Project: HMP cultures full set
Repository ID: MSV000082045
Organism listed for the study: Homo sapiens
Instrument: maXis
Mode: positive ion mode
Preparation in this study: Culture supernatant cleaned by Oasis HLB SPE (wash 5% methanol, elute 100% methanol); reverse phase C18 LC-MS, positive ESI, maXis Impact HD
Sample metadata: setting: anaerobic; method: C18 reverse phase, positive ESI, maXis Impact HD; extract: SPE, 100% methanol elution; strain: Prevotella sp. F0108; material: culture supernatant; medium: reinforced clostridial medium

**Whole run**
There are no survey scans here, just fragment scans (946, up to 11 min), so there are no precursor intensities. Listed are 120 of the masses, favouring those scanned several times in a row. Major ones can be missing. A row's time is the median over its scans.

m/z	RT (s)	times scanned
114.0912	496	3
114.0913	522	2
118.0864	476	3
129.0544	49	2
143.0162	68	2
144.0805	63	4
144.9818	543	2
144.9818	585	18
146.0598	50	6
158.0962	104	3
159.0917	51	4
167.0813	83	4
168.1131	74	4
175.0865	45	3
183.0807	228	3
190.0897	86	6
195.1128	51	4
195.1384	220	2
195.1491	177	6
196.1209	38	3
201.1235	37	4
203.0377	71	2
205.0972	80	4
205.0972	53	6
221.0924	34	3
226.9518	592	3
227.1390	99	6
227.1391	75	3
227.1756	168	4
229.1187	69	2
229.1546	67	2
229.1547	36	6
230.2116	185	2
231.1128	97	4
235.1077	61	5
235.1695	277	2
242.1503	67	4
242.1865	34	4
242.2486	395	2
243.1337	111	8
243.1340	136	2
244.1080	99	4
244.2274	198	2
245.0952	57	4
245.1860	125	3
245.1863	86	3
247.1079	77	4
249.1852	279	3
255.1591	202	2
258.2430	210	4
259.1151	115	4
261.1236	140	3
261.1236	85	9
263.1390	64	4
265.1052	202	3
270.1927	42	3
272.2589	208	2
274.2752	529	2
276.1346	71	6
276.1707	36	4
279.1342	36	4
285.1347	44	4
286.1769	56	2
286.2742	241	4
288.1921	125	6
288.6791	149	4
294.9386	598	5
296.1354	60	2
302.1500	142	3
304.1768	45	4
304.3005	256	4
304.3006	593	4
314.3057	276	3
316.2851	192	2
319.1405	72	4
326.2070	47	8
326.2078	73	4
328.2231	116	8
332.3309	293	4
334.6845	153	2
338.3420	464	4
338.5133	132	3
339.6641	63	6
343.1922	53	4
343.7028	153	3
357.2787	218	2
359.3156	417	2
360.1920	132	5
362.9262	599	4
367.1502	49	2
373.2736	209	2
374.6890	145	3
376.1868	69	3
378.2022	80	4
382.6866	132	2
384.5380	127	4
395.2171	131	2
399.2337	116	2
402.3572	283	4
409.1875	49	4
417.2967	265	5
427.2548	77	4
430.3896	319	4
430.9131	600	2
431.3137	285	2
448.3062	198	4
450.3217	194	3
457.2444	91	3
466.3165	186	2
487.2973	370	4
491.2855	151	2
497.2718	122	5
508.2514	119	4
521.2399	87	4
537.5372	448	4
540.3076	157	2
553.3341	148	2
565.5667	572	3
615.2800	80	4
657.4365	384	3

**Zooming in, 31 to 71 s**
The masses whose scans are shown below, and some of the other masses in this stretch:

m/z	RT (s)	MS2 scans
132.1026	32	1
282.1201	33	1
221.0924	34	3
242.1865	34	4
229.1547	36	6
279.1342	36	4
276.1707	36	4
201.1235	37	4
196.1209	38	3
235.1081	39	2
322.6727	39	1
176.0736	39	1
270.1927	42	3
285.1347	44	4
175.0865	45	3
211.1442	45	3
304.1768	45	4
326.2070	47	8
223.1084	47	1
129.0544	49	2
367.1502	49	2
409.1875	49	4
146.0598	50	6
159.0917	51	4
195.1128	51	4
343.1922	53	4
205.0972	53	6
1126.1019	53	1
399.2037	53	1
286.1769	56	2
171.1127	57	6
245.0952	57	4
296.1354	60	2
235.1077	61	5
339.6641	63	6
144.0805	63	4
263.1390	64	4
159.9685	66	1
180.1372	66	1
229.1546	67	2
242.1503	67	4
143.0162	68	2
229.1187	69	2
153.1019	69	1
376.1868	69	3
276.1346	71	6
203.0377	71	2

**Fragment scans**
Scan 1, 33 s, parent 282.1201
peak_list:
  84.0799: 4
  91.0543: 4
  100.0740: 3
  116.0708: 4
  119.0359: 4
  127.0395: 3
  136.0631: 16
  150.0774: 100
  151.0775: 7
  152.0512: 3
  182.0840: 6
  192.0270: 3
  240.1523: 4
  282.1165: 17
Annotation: Composition C11H16N5O4+; not identified further. Estimated probability 1.00.
Fragment ions:
  m/z 282.1165 C11H16N5O4+ (precursor)
  m/z 150.0774 C6H8N5+ (loss of C5H8O4)
  m/z 136.0631 C7H8N2O+•
  m/z 119.0359 C5H3N4+ (loss of C6H13NO4)

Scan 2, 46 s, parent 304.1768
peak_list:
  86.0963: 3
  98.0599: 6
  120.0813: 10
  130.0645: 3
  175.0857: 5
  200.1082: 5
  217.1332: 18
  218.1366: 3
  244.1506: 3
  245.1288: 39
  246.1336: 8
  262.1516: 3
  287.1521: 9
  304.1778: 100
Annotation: Likely N=C(N)NCCCC1NC(=O)C(Cc2ccccc2)NC1=O or a close isomer (C15H21N5O2, [M+H]+). Estimated probability 0.72. Class: Carboxylic acids and derivatives.
Fragment ions:
  m/z 287.1521 C15H19N4O2+ (loss of NH3)
  m/z 245.1288 C14H17N2O2+ (loss of CH5N3)
  m/z 217.1332 C13H17N2O+ (loss of C2H5N3O)
  m/z 200.1082 C13H14NO+ (loss of C2H8N4O)
  m/z 175.0857 C10H11N2O+ (loss of C5H11N3O)
  m/z 130.0645 C9H8N+ (loss of C6H14N4O2)
  m/z 120.0813 C8H10N+ (loss of C7H12N4O2)
  m/z 98.0599 C5H8NO+
  m/z 86.0963 C5H12N+

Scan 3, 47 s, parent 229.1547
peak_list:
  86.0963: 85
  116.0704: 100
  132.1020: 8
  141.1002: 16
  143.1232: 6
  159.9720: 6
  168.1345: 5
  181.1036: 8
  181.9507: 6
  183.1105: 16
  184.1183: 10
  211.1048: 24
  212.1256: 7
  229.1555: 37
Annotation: Ion C11H21N2O3+, likely [M+H]+ of C11H20N2O3; structure open. A better scan would help confirm this. Estimated probability 0.81.
Ranked candidates for C11H20N2O3 [M+H]+:
  H-Ile-Pro-OH, CCC(C)C(N)C(=O)N1CCCC1C(=O)O 0.13
  Leucylproline, CC(C)CC(N)C(=O)N1CCCC1C(=O)O 0.07
  something else 0.80
Fragment ions:
  m/z 229.1555 C11H21N2O3+ (precursor)
  m/z 132.1020 C6H14NO2+ (loss of C5H7NO)
  m/z 116.0704 C5H10NO2+ (loss of C6H11NO)
  m/z 86.0963 C5H12N+ (loss of C6H9NO3)

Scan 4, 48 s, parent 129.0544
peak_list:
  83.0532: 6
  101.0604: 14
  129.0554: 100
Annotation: Ion C6H9O3+, likely [M+H]+ of C6H8O3; structure open. Estimated probability 0.86.
Fragment ions:
  m/z 129.0554 C6H9O3+ (precursor)
  m/z 101.0604 C5H9O2+ (loss of CO)

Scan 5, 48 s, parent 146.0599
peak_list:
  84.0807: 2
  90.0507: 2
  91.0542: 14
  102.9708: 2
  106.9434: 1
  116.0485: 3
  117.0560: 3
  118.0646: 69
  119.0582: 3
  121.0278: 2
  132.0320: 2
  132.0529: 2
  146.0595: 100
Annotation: Composition C9H8NO+; not identified further. A better scan would help confirm this. Estimated probability 0.97.
Fragment ions:
  m/z 146.0595 C9H8NO+ (precursor)
  m/z 118.0646 C8H8N+ (loss of CO)
  m/z 91.0542 C7H7+ (loss of C2HNO)

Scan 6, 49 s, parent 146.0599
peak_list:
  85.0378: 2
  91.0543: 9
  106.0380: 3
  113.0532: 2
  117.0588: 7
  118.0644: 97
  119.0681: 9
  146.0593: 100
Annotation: Composition C9H8NO+; not identified further. A better scan would help confirm this. Estimated probability 0.97.
Fragment ions:
  m/z 146.0593 C9H8NO+ (precursor)
  m/z 118.0644 C8H8N+ (loss of CO)
  m/z 91.0543 C7H7+ (loss of C2HNO)

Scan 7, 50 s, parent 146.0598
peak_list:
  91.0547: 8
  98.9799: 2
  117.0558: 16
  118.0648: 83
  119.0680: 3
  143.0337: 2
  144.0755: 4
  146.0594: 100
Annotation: Composition C9H8NO+; not identified further. A better scan would help confirm this. Estimated probability 0.97.
Fragment ions:
  m/z 146.0594 C9H8NO+ (precursor)
  m/z 118.0648 C8H8N+ (loss of CO)
  m/z 91.0547 C7H7+ (loss of C2HNO)

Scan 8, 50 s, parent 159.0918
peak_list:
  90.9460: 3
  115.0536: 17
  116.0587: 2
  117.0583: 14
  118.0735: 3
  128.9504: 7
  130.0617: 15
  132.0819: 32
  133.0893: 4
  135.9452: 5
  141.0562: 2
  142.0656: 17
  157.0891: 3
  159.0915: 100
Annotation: Ion C10H11N2+, likely [M+H]+ of C10H10N2; structure open. A better scan would help confirm this. Estimated probability 0.76.
Ranked candidates for C10H10N2 [M+H]+:
  1,2,3,4-tetrahydropyrrolo[2,3-b]indole, c1ccc2c3c([nH]c2c1)NCC3 0.13
  something else 0.87
Fragment ions:
  m/z 142.0656 C10H8N+ (loss of NH3)
  m/z 133.0893 C9H11N+•
  m/z 132.0819 C9H10N+ (loss of HCN)
  m/z 117.0583 C8H7N+•
  m/z 115.0536 C9H7+ (loss of CH4N2)

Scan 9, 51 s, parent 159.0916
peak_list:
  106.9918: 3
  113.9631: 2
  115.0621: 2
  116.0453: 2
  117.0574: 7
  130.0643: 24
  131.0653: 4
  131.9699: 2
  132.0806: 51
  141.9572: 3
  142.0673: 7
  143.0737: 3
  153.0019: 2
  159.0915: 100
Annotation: Composition C10H11N2+; not identified further. A better scan would help confirm this. Estimated probability 0.98.
Ranked candidates:
  1,2,3,4-tetrahydropyrrolo[2,3-b]indole, c1ccc2c3c([nH]c2c1)NCC3 as [M+H]+ 0.17
  2-amino-1-(1H-indol-3-yl)ethanol, NCC(O)c1c[nH]c2ccccc12 as [M+H-H2O]+ 0.03
  something else 0.80
Fragment ions:
  m/z 159.0915 C10H11N2+ (precursor)
  m/z 132.0806 C9H10N+ (loss of HCN)
  m/z 130.0643 C9H8N+ (loss of CH3N)
  m/z 117.0574 C8H7N+•

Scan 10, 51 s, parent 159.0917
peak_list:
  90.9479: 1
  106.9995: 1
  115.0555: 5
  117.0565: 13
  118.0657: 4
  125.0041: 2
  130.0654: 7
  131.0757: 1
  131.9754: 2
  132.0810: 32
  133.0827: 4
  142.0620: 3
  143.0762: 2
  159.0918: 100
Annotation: Composition C10H11N2+; not identified further. A better scan would help confirm this. Estimated probability 0.98.
Ranked candidates:
  1,2,3,4-tetrahydropyrrolo[2,3-b]indole, c1ccc2c3c([nH]c2c1)NCC3 as [M+H]+ 0.17
  2-amino-1-(1H-indol-3-yl)ethanol, NCC(O)c1c[nH]c2ccccc12 as [M+H-H2O]+ 0.03
  something else 0.80
Fragment ions:
  m/z 159.0918 C10H11N2+ (precursor)
  m/z 132.0810 C9H10N+ (loss of HCN)
  m/z 130.0654 C9H8N+ (loss of CH3N)
  m/z 118.0657 C8H8N+ (loss of C2H3N)
  m/z 117.0565 C8H7N+•

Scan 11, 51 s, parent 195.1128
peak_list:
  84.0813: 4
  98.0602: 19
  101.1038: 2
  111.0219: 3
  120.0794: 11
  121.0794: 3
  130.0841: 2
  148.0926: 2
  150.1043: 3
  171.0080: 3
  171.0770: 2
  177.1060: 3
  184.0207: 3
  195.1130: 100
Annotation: Composition C10H15N2O2+; not identified further.

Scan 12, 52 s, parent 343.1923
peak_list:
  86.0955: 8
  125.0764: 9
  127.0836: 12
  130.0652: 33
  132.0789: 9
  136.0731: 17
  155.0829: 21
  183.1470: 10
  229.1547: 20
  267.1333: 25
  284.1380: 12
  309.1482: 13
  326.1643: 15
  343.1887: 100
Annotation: Mass differences fit NH3 to 326.1643. Fragments with one fitting formula: 130.0652 C9H8N+, 86.0955 C5H12N+. Often a marker: 130.0652 (indole methylene), 86.0955 (leucine or isoleucine immonium); isomers are possible.

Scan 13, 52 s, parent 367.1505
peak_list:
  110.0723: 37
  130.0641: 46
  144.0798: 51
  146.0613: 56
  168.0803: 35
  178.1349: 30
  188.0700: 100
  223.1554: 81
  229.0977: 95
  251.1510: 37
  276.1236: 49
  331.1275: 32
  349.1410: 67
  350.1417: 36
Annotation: Ion C17H23N2O7+, likely [M+H]+ of C17H22N2O7; structure open. Estimated probability 0.82.
Ranked candidates for C17H22N2O7 [M+H]+:
  1-beta-D-Glucopyranosyl-L-tryptophan, NC(Cc1cn(C2OC(CO)C(O)C(O)C2O)c2ccccc12)C(=O)O 0.22
  something else 0.78
Fragment ions:
  m/z 349.1410 C17H21N2O6+ (loss of H2O)
  m/z 331.1275 C17H19N2O5+ (loss of 2 H2O)
  m/z 276.1236 C15H18NO4+ (loss of C2H5NO3)
  m/z 251.1510 C14H21NO3+•
  m/z 229.0977 C13H13N2O2+ (loss of C4H10O5)
  m/z 223.1554 C13H21NO2+•
  m/z 188.0700 C11H10NO2+ (loss of C6H13NO5)
  m/z 178.1349 C12H18O+•
  m/z 168.0803 C12H10N+ (loss of C5H13NO7)
  m/z 144.0798 C10H10N+
  m/z 130.0641 C9H8N+

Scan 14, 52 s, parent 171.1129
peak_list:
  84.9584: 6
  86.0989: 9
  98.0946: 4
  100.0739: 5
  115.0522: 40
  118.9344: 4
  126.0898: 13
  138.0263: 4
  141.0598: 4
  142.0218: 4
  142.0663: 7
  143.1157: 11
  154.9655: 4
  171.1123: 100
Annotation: Composition C8H15N2O2+; not identified further. A better scan would help confirm this.

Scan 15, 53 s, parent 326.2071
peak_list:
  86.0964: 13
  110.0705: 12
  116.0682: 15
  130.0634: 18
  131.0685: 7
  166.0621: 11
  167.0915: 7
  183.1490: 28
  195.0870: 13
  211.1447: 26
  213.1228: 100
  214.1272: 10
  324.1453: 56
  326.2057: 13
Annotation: Ion C16H28N3O4+, likely [M+H]+ of C16H27N3O4; structure open. Estimated probability 0.85.
Ranked candidates for C16H27N3O4 [M+H]+:
  Ile-Pro-Pro, CCC(C)C(N)C(=O)N1CCCC1C(=O)N1CCCC1C(=O)O 0.37
  Leu-Pro-Pro, CC(C)CC(N)C(=O)N1CCCC1C(=O)N1CCCC1C(=O)O 0.29
  something else 0.34
Fragment ions:
  m/z 326.2057 C16H28N3O4+ (precursor)
  m/z 213.1228 C10H17N2O3+ (loss of C6H11NO)
  m/z 211.1447 C11H19N2O2+ (loss of C5H9NO2)
  m/z 183.1490 C10H19N2O+ (loss of C6H9NO3)
  m/z 166.0621 C7H8N3O2+ (loss of C9H20O2)
  m/z 110.0705 C5H8N3+
  m/z 86.0964 C5H12N+

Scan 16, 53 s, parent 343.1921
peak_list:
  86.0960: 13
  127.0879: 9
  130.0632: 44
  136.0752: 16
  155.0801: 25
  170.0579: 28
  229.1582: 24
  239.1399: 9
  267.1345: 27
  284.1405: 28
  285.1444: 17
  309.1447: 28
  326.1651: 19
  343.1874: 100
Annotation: Mass differences fit NH3 to 326.1651. Fragments with one fitting formula: 86.0960 C5H12N+. Often a marker: 86.0960 (leucine or isoleucine immonium); isomers are possible.

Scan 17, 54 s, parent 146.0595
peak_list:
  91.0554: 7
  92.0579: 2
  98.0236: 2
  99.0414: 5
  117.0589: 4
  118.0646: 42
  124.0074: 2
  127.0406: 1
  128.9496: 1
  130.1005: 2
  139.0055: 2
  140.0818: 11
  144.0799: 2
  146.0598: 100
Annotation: Composition C9H8NO+; not identified further. A better scan would help confirm this. Estimated probability 0.96.
Fragment ions:
  m/z 146.0598 C9H8NO+ (precursor)
  m/z 118.0646 C8H8N+ (loss of CO)
  m/z 91.0554 C7H7+ (loss of C2HNO)

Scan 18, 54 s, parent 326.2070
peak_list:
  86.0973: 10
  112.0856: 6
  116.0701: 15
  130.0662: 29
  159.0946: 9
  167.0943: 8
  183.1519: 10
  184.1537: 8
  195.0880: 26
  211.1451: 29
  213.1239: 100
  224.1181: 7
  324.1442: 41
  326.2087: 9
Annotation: Ion C16H28N3O4+, likely [M+H]+ of C16H27N3O4; structure open. Estimated probability 0.86.
Ranked candidates for C16H27N3O4 [M+H]+:
  Ile-Pro-Pro, CCC(C)C(N)C(=O)N1CCCC1C(=O)N1CCCC1C(=O)O 0.31
  Leu-Pro-Pro, CC(C)CC(N)C(=O)N1CCCC1C(=O)N1CCCC1C(=O)O 0.29
  something else 0.40
Fragment ions:
  m/z 326.2087 C16H28N3O4+ (precursor)
  m/z 224.1181 C14H14N3+
  m/z 213.1239 C10H17N2O3+ (loss of C6H11NO)
  m/z 211.1451 C11H19N2O2+ (loss of C5H9NO2)
  m/z 195.0880 C10H13NO3+•
  m/z 130.0662 C9H8N+
  m/z 116.0701 C5H10NO2+
  m/z 86.0973 C5H12N+

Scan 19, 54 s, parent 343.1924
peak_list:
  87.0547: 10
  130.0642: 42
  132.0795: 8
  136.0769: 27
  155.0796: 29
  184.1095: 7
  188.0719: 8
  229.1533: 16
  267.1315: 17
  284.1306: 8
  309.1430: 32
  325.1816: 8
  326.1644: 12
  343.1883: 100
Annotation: Mass differences fit NH3 to 326.1644, H2O to 325.1816. Fragments with one fitting formula: 136.0769 C8H10NO+, 87.0547 C3H7N2O+. Often a marker: 136.0769 (tyrosine immonium); isomers are possible.

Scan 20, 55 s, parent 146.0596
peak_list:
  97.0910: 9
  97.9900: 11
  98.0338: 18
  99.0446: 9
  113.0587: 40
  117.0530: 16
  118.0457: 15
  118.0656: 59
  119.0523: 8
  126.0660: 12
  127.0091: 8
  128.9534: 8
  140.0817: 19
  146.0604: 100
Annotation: Composition C9H8NO+; not identified further. May be an in-source fragment.

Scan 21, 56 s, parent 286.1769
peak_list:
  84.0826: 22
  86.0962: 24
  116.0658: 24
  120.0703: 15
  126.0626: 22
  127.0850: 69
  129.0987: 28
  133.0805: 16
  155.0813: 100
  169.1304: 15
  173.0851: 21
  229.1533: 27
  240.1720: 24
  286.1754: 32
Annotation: Best ion formula, uncertain: C13H24N3O4+. A better scan would help confirm this.

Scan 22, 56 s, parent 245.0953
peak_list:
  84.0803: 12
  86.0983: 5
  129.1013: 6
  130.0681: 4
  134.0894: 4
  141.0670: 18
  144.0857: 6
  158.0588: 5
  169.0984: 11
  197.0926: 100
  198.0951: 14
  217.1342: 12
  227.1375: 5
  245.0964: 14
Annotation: [M+H]+ of C10H16N2O3S; a weak lead is CSCCC1NC(=O)C2CC(O)CN2C1=O or something close to it. Estimated probability 0.58.
Fragment ions:
  m/z 245.0964 C10H17N2O3S+ (precursor)
  m/z 197.0926 C9H13N2O3+ (loss of CH4S)
  m/z 169.0984 C8H13N2O2+ (loss of C2H4OS)
  m/z 141.0670 C6H9N2O2+ (loss of C4H8OS)
  m/z 130.0681 C6H12NS+ (loss of C4H5NO3)
  m/z 129.1013 C6H13N2O+ (loss of C4H4O2S)
  m/z 84.0803 C5H10N+ (loss of C5H7NO3S)

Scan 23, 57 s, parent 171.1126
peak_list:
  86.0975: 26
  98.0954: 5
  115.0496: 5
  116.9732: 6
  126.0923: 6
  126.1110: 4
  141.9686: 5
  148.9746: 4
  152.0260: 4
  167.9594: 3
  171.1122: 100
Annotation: Ion C8H15N2O2+, likely [M+H]+ of C8H14N2O2; structure open. Estimated probability 0.89. Class: Carboxylic acids and derivatives.
Ranked candidates for C8H14N2O2 [M+H]+:
  3-butylpiperazine-2,5-dione, CCCCC1NC(=O)CNC1=O 0.14
  2-tert-butyl-1,3-diazinane-4,6-dione, CC(C)(C)C1NC(=O)CC(=O)N1 0.07
  3-(2-methylpropyl)piperazine-2,5-dione, CC(C)CC1NC(=O)CNC1=O 0.05
  something else 0.74
Fragment ions:
  m/z 171.1122 C8H15N2O2+ (precursor)
  m/z 126.0923 C7H12NO+ (loss of CH3NO)
  m/z 115.0496 C4H7N2O2+ (loss of C4H8)
  m/z 98.0954 C6H12N+ (loss of C2H3NO2)
  m/z 86.0975 C5H12N+ (loss of C3H3NO2)

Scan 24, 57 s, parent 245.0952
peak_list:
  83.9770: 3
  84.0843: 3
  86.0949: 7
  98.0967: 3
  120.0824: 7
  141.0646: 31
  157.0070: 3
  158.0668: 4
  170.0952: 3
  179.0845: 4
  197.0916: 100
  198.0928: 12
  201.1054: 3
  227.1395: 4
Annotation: [M+H]+ of C10H16N2O3S; a weak lead is CSCCC1NC(=O)C2CC(O)CN2C1=O or something close to it. Estimated probability 0.57.
Fragment ions:
  m/z 197.0916 C9H13N2O3+ (loss of CH4S)
  m/z 141.0646 C6H9N2O2+ (loss of C4H8OS)

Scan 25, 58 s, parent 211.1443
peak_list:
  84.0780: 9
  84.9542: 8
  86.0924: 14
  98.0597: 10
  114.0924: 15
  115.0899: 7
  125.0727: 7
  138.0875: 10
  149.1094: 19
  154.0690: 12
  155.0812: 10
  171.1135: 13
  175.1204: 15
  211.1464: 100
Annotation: Mass differences fit C4H8 to 155.0812. Fragments with one fitting formula: 114.0924 C6H12NO+.

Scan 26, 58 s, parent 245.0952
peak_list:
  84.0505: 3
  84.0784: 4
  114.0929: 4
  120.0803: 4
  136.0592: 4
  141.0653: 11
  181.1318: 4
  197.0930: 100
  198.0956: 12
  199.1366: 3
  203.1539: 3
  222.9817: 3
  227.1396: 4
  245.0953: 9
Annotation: Ion C10H17N2O3S+, likely [M+H]+ of C10H16N2O3S; structure open. Estimated probability 0.90. Class: Carboxylic acids and derivatives. A better scan would help confirm this.
Ranked candidates for C10H16N2O3S [M+H]+:
  CSCCC1NC(=O)C2CC(O)CN2C1=O 0.39
  CSCCC1N=C(O)C2CCC(O)N2C1=O (in silico) 0.06
  CSCCC1NC(=O)C2C(O)CCN2C1=O (in silico) 0.03
  something else 0.52
Fragment ions:
  m/z 245.0953 C10H17N2O3S+ (precursor)
  m/z 197.0930 C9H13N2O3+ (loss of CH4S)
  m/z 141.0653 C6H9N2O2+ (loss of C4H8OS)
  m/z 120.0803 C8H10N+ (loss of C2H7NO3S)

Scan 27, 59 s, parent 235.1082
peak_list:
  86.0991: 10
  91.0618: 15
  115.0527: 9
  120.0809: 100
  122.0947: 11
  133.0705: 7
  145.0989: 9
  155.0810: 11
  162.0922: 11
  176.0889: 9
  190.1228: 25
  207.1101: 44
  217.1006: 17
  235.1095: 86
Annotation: Ion C12H15N2O3+, likely [M+H]+ of C12H14N2O3; structure open. Estimated probability 0.83.
Fragment ions:
  m/z 235.1095 C12H15N2O3+ (precursor)
  m/z 162.0922 C10H12NO+ (loss of C2H3NO2)
  m/z 155.0810 C7H11N2O2+ (loss of C5H4O)
  m/z 120.0809 C8H10N+ (loss of C4H5NO3)

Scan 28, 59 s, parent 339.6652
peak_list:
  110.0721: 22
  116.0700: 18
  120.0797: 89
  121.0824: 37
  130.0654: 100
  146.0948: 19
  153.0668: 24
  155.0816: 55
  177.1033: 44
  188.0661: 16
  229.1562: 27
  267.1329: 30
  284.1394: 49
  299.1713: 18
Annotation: Fragments with one fitting formula: 130.0654 C9H8N+, 116.0700 C5H10NO2+. Often a marker: 130.0654 (indole methylene); isomers are possible.

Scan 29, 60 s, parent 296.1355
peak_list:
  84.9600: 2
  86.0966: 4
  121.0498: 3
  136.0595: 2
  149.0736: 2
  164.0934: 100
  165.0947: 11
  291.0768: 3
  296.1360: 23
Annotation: [M+H]+ of C12H17N5O4; a weak lead is N6,N6-Dimethyladenosine, CN(C)c1ncnc2c1ncn2C1OC(CO)C(O)C1O or something close to it. Estimated probability 0.63.
Fragment ions:
  m/z 296.1360 C12H18N5O4+ (precursor)
  m/z 164.0934 C7H10N5+ (loss of C5H8O4)
  m/z 86.0966 C5H12N+

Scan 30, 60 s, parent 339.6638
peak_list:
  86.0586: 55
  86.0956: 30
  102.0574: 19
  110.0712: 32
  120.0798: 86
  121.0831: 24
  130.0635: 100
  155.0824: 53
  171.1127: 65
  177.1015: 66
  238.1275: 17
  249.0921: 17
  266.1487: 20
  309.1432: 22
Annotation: Fragments with one fitting formula: 86.0956 C5H12N+. Often a marker: 86.0956 (leucine or isoleucine immonium); isomers are possible.

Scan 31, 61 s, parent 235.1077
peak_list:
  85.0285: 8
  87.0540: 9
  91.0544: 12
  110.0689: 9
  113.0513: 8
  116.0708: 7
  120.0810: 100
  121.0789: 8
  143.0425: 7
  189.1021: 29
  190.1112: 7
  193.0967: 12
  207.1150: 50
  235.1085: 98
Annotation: Ion C12H15N2O3+, likely [M+H]+ of C12H14N2O3; structure open. Estimated probability 0.87.
Ranked candidates:
  CYCLO(-PHE-SER), O=C1NC(Cc2ccccc2)C(=O)NC1CO as [M+H]+ 0.11
  3-acetamido-2-oxo-4-phenylbutanamide, CC(=O)NC(Cc1ccccc1)C(=O)C(N)=O as [M+H]+ 0.04
  Ser-phe, NC(CO)C(=O)NC(Cc1ccccc1)C(=O)O as [M+H-H2O]+ 0.03
  something else 0.82
Fragment ions:
  m/z 235.1085 C12H15N2O3+ (precursor)
  m/z 193.0967 C10H13N2O2+ (loss of C2H2O)
  m/z 189.1021 C11H13N2O+ (loss of CH2O2)
  m/z 120.0810 C8H10N+ (loss of C4H5NO3)
  m/z 116.0708 C5H10NO2+ (loss of C7H5NO)
  m/z 91.0544 C7H7+ (loss of C5H8N2O3)
  m/z 85.0285 C4H5O2+ (loss of C8H10N2O)

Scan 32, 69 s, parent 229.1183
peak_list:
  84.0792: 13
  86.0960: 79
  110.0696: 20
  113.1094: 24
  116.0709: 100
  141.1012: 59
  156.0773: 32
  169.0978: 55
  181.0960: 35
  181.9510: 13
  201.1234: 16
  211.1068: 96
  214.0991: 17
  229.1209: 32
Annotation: Ion C10H17N2O4+, likely [M+H]+ of C10H16N2O4; structure open. Estimated probability 0.81.
Fragment ions:
  m/z 229.1209 C10H17N2O4+ (precursor)
  m/z 211.1068 C10H15N2O3+ (loss of H2O)
  m/z 201.1234 C9H17N2O3+ (loss of CO)
  m/z 181.0960 C9H13N2O2+ (loss of CH4O2)
  m/z 169.0978 C8H13N2O2+ (loss of C2H4O2)
  m/z 141.1012 C7H13N2O+ (loss of C3H4O3)
  m/z 116.0709 C5H10NO2+ (loss of C5H7NO2)
  m/z 86.0960 C5H12N+ (loss of C5H5NO4)

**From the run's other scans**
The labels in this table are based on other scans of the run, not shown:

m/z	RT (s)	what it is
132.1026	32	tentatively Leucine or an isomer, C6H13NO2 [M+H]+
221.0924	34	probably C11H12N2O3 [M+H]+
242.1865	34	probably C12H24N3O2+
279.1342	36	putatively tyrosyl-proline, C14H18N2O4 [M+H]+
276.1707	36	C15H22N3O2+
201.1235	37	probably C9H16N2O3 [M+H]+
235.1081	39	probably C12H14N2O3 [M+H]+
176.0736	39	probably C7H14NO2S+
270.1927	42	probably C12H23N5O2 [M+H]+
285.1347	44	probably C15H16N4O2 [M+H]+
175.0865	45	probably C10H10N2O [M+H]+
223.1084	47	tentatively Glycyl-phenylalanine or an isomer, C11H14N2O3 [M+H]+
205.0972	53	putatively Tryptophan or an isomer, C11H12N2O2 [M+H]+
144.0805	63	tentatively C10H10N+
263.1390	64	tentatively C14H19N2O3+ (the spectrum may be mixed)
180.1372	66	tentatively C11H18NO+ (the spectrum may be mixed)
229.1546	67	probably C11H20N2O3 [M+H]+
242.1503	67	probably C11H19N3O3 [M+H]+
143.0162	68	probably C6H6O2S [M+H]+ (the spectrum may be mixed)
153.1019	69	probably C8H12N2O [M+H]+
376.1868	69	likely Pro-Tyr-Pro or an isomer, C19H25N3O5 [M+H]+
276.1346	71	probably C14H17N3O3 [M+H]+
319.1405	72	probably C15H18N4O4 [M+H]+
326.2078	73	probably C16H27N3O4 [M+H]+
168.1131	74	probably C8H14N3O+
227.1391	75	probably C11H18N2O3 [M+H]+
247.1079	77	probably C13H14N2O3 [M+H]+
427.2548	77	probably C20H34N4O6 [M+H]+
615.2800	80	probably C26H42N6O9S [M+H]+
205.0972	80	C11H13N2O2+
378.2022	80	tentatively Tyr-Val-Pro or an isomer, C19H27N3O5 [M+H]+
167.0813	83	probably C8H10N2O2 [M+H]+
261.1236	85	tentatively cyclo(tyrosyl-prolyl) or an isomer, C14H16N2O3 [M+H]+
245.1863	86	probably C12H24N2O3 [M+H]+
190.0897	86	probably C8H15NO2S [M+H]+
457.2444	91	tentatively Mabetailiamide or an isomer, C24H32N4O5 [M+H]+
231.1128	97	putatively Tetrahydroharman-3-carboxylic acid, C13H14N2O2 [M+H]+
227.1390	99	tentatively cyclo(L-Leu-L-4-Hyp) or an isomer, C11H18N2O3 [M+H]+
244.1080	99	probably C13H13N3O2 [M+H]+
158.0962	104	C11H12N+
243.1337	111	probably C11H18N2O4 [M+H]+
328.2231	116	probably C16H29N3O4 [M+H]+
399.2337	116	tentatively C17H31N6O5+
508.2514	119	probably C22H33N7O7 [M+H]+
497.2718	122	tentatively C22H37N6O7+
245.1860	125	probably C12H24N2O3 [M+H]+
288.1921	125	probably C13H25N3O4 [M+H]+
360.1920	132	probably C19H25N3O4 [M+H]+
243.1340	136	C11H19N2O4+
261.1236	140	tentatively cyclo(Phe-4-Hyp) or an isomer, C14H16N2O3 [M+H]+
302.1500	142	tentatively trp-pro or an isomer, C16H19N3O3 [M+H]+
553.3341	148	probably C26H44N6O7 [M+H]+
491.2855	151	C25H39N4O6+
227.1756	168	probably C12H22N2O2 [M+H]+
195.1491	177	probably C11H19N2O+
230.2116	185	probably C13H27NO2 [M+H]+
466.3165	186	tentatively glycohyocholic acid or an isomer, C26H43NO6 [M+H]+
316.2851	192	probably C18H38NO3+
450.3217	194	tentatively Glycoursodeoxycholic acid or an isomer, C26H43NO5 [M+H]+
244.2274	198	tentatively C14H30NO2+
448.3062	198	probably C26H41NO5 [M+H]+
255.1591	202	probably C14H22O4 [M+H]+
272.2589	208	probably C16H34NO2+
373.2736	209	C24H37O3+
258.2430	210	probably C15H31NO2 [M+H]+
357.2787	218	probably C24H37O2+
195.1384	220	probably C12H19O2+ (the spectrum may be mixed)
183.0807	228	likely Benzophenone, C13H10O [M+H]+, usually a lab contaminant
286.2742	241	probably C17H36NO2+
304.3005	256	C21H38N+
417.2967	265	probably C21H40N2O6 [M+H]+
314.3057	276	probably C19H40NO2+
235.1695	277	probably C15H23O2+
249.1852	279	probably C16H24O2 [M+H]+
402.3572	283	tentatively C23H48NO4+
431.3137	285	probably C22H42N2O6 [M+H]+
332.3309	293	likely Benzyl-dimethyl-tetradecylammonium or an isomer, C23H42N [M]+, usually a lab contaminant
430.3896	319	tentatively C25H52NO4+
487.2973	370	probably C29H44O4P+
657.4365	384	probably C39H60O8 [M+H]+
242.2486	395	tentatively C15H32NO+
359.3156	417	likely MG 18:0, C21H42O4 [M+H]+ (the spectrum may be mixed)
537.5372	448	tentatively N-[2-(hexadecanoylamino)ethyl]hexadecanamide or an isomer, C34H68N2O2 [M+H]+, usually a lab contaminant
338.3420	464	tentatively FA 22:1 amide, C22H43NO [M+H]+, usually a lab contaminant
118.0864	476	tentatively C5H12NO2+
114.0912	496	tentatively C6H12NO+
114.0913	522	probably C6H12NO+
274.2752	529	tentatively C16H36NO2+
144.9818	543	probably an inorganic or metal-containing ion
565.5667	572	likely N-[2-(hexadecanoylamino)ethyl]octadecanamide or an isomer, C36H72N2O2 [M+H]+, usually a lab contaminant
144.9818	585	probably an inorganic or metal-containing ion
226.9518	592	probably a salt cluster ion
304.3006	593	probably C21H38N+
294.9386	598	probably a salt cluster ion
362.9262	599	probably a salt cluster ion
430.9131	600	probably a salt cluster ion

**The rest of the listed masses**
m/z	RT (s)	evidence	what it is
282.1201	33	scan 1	C11H16N5O4+
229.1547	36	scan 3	probably C11H20N2O3 [M+H]+
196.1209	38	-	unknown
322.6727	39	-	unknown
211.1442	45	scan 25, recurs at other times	unknown (perhaps background, or a peak's tail)
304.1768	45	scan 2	likely N=C(N)NCCCC1NC(=O)C(Cc2ccccc2)NC1=O or an isomer, C15H21N5O2 [M+H]+
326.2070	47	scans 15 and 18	probably C16H27N3O4 [M+H]+
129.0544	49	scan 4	probably C6H8O3 [M+H]+
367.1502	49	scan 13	probably C17H22N2O7 [M+H]+
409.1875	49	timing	probably [2M+H]+ of the molecule that gives 205.0972 (putatively Tryptophan or an isomer)
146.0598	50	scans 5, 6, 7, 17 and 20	probably C9H8NO+
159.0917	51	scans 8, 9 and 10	probably C10H10N2 [M+H]+
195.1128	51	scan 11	probably C10H15N2O2+
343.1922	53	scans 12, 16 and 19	unknown
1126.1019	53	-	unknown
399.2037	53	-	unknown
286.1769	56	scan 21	tentatively C13H24N3O4+
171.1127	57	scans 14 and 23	probably C8H14N2O2 [M+H]+
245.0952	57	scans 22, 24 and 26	tentatively CSCCC1NC(=O)C2CC(O)CN2C1=O or an isomer, C10H16N2O3S [M+H]+
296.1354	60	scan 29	tentatively N6,N6-Dimethyladenosine or an isomer, C12H17N5O4 [M+H]+
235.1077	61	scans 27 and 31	probably C12H14N2O3 [M+H]+
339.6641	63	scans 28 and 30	unknown
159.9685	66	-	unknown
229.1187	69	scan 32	probably C10H16N2O4 [M+H]+
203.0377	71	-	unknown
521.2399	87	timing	probably [2M+H]+ of the molecule that gives 261.1236 (tentatively cyclo(tyrosyl-prolyl) or an isomer)
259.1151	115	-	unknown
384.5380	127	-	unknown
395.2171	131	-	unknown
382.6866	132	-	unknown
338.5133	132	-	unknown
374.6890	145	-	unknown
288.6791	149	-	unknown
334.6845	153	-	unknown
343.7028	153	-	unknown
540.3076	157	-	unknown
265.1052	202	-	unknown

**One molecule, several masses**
- At 53 s, 2 masses probably come from one molecule, putatively Tryptophan or an isomer (C11H12N2O2): 205.0972 [M+H]+ and 409.1875 [2M+H]+.
- At 85 s, 2 masses probably come from one molecule, tentatively cyclo(tyrosyl-prolyl) or an isomer (C14H16N2O3): 261.1236 [M+H]+ and 521.2399 [2M+H]+.